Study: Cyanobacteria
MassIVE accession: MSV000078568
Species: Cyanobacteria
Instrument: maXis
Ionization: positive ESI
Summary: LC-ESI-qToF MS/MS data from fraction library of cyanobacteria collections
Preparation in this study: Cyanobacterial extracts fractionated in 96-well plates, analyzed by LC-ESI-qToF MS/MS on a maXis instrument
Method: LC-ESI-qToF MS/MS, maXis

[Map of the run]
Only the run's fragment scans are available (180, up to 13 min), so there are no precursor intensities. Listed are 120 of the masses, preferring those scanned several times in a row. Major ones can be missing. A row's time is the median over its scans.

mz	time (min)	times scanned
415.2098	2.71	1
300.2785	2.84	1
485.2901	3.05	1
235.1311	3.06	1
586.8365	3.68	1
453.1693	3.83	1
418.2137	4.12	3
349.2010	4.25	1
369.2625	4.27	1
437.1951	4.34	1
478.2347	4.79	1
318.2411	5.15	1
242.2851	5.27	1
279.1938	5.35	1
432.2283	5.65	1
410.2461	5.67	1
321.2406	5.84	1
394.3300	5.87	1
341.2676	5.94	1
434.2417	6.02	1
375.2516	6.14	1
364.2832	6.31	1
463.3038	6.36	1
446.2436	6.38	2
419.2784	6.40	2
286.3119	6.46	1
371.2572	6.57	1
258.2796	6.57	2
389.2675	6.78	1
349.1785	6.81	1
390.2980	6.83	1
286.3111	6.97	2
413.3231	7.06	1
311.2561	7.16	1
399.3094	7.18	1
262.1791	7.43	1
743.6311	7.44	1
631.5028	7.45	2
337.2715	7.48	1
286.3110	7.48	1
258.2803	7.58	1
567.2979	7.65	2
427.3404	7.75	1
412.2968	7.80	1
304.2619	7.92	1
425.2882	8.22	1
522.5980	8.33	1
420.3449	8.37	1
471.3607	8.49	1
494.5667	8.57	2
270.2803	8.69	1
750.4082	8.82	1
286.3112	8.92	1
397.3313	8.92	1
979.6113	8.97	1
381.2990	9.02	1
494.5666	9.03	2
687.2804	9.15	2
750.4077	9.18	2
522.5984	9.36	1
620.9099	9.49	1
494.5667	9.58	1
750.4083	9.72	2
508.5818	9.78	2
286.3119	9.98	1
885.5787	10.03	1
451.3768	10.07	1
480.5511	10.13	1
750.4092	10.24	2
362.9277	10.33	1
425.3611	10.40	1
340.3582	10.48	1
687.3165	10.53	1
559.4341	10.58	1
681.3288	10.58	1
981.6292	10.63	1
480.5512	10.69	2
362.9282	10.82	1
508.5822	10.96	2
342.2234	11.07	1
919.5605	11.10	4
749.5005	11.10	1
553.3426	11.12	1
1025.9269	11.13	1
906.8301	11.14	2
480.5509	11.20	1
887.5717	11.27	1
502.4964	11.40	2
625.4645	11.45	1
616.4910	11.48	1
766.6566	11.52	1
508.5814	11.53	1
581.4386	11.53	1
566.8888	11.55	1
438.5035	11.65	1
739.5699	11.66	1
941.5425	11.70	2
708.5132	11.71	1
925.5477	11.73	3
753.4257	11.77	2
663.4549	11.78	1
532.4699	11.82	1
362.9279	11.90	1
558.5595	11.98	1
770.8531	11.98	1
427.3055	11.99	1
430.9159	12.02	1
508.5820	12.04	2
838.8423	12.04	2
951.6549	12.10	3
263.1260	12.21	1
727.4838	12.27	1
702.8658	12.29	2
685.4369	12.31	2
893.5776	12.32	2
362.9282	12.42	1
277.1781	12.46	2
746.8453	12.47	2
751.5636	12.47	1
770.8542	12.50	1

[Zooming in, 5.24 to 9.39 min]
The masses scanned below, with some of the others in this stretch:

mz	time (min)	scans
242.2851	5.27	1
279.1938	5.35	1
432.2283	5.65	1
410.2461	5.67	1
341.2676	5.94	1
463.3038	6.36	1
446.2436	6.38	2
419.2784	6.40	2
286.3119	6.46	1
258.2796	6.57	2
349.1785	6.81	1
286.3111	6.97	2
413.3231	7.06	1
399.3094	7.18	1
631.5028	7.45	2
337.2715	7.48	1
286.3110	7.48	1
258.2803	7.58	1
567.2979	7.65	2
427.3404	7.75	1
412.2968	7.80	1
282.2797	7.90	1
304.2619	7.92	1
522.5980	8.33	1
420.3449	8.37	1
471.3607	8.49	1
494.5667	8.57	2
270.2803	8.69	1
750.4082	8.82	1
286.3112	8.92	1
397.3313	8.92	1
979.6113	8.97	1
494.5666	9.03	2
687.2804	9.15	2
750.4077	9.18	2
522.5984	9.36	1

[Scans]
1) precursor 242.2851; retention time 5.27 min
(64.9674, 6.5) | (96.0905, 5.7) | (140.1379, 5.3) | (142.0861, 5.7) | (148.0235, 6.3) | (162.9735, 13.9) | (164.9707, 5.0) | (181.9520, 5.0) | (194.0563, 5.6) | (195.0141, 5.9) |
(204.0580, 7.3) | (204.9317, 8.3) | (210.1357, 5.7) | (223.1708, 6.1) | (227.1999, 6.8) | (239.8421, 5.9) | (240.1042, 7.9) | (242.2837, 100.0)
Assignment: Best ion formula, uncertain: C16H36N+. This scan alone may not settle the call.

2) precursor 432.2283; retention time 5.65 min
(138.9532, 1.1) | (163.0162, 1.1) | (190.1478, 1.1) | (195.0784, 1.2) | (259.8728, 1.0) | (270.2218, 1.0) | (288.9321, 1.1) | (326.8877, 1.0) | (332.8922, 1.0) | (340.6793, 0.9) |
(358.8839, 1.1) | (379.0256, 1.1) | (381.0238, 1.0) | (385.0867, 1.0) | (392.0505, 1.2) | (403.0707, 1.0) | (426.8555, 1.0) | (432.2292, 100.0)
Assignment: Best ion formula, uncertain: C23H36ClNNaO3+. This ion alone may not settle the call.

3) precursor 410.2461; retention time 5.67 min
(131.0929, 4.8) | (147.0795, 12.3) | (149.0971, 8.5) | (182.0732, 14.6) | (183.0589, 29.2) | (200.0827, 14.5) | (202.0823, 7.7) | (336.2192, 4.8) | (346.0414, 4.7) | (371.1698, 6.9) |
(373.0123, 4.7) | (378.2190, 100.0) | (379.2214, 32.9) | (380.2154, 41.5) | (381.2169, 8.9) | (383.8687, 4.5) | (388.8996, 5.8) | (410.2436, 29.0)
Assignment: C23H37ClNO3+; most likely C23H36ClNO3 as [M+H]+. No structure assigned.
Fragment ions:
- 147.0795 C10H11O+
- 149.0971 C10H13O+
- 182.0732 C10H13ClN+
- 183.0589 C10H12ClO+
- 200.0827 C10H15ClNO+
- 378.2190 C22H33ClNO2+ (CH4O lost)
- 410.2436 C23H37ClNO3+ (precursor)
Possible structures for C23H36ClNO3 [M+H]+ (probability):
- Malyngamide Y, CCCCCC(CC=CCCC(=O)NCC(=CCl)C1=CCCC(C)C1=O)OC (0.21)
- CCCCCC(CC=CCCC(=O)NCCC(=CCl)C1=CCCCC1=O)OC (in silico) (0.03)
- not listed (0.76)

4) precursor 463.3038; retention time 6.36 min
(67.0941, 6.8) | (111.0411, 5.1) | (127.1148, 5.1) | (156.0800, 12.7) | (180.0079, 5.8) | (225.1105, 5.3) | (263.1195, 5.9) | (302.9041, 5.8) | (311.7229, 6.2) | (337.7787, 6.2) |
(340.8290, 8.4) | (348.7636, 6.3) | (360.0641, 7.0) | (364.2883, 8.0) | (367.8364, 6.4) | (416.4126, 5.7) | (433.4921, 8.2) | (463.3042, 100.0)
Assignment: Composition C25H44NaO6+; not identified further. This ion alone may not settle the call.

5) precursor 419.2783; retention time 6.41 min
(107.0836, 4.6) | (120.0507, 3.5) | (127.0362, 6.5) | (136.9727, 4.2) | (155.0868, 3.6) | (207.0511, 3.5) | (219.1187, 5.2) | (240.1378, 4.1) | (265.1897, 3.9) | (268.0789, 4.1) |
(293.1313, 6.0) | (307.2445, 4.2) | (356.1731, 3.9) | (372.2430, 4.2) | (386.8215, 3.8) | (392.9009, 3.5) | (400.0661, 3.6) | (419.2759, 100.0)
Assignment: Composition C23H40NaO5+; not identified further. This ion alone may not settle the call.

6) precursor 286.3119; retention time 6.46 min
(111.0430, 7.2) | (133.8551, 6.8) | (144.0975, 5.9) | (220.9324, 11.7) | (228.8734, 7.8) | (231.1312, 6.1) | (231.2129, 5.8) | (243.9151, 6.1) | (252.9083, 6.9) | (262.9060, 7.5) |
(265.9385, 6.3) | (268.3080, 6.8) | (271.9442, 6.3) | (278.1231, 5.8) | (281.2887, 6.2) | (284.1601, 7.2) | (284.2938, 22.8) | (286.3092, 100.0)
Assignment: Best ion formula, uncertain: C18H40NO+. This scan alone may not settle the call.

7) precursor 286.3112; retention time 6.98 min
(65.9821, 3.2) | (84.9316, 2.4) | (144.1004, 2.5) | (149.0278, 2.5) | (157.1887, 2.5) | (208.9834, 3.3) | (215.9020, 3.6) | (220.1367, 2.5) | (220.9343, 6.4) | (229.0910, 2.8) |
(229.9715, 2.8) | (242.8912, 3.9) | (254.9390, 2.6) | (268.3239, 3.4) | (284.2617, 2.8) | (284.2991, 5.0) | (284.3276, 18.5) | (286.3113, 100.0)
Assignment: Best ion formula, uncertain: C18H40NO+. This scan alone may not settle the call.

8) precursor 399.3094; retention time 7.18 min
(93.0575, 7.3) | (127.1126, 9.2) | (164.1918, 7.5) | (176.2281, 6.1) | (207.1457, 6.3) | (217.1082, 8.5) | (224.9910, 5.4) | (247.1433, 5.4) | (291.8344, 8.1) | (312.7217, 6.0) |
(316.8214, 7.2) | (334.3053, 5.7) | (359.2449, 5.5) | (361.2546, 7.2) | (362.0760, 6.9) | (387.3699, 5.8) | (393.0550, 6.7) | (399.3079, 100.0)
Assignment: Best ion formula, uncertain: C21H44NaO5+. This ion alone may not settle the call.

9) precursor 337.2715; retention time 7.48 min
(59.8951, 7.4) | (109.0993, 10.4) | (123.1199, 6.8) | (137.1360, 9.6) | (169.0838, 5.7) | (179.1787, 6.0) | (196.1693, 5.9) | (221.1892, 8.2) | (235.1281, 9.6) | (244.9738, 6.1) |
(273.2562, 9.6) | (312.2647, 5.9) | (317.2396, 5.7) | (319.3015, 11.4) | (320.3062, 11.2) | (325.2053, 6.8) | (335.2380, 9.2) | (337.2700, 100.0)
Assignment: Best ion formula, uncertain: C21H37O3+. This scan alone may not settle the call.

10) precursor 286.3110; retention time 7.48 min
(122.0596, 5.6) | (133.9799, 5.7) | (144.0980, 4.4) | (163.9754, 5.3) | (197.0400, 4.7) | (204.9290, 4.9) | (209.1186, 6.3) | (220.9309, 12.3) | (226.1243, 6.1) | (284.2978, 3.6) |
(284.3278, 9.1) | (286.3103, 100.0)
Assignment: Best ion formula, uncertain: C18H40NO+. This scan alone may not settle the call.

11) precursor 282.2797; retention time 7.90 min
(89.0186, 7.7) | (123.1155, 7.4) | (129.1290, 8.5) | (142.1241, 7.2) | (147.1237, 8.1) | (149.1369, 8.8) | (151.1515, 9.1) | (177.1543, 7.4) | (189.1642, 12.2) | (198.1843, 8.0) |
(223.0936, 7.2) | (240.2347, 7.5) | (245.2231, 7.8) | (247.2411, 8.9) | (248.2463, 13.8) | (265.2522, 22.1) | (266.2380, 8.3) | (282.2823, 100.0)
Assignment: Best ion formula, uncertain: C18H36NO+.

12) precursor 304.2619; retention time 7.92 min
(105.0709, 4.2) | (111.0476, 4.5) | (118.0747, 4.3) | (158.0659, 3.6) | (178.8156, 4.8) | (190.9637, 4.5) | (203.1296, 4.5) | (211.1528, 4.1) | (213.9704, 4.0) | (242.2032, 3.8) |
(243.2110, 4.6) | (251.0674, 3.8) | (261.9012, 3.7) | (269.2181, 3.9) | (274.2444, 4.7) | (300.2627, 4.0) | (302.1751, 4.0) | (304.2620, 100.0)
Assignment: Best ion formula, uncertain: C18H35NNaO+. This ion alone may not settle the call.

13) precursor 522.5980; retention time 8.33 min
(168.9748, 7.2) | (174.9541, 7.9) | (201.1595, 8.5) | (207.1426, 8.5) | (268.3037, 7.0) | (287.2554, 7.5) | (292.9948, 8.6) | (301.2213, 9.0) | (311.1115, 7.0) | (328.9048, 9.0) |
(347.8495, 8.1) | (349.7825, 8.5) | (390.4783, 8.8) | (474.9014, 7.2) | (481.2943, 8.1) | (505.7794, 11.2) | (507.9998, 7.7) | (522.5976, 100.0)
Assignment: Best ion formula, uncertain: C36H76N+. This scan alone may not settle the call.

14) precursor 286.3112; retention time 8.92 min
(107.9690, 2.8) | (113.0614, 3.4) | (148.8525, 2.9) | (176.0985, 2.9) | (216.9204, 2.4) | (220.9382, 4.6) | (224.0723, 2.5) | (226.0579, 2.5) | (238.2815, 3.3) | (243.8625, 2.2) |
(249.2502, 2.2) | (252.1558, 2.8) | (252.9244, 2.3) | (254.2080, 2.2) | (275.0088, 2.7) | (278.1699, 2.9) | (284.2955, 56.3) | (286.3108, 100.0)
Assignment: Composition C18H40NO+; not identified further. This scan alone may not settle the call.

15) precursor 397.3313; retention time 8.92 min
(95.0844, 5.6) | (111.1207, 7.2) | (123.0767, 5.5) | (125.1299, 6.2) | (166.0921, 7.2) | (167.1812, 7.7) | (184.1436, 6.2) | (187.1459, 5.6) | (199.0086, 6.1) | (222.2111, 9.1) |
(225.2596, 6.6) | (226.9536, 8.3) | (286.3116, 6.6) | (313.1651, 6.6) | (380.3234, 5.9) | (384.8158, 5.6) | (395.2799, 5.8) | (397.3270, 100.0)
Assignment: Best ion formula, uncertain: C24H45O4+. This ion alone may not settle the call.

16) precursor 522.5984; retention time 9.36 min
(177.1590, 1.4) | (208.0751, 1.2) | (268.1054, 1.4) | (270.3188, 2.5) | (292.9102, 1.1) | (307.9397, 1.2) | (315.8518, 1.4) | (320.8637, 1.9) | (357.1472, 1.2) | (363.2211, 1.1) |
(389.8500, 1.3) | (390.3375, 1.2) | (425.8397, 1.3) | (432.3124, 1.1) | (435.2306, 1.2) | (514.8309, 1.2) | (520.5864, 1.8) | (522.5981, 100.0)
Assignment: Best ion formula, uncertain: C36H76N+. This scan alone may not settle the call.

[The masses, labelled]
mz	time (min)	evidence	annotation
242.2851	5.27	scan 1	tentatively C16H36N+
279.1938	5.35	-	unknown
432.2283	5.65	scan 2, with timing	probably [M+Na]+ of the molecule that gives 410.2461 (C23H36ClNO3)
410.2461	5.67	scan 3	probably C23H36ClNO3 [M+H]+
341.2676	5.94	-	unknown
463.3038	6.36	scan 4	probably C25H44NaO6+
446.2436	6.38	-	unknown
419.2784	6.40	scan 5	probably C23H40NaO5+
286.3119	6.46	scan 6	tentatively C18H40NO+
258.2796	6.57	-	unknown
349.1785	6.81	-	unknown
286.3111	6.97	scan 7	tentatively C18H40NO+
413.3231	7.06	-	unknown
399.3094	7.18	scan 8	tentatively C21H44NaO5+
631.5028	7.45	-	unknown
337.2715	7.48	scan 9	tentatively C21H37O3+
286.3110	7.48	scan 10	tentatively C18H40NO+
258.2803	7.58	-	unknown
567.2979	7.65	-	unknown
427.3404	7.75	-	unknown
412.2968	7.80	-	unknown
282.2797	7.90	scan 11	tentatively C18H36NO+
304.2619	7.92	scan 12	tentatively C18H35NNaO+
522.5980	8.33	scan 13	tentatively C36H76N+
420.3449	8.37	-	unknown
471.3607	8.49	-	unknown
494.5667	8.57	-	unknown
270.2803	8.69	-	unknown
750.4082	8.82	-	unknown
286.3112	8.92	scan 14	probably C18H40NO+
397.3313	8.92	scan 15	tentatively C24H45O4+
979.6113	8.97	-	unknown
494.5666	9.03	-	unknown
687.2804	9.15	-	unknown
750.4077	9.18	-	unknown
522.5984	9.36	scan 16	tentatively C36H76N+

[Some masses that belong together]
- At 5.67 min, 2 masses probably come from one molecule, C23H36ClNO3: 410.2461 [M+H]+ and 432.2283 [M+Na]+.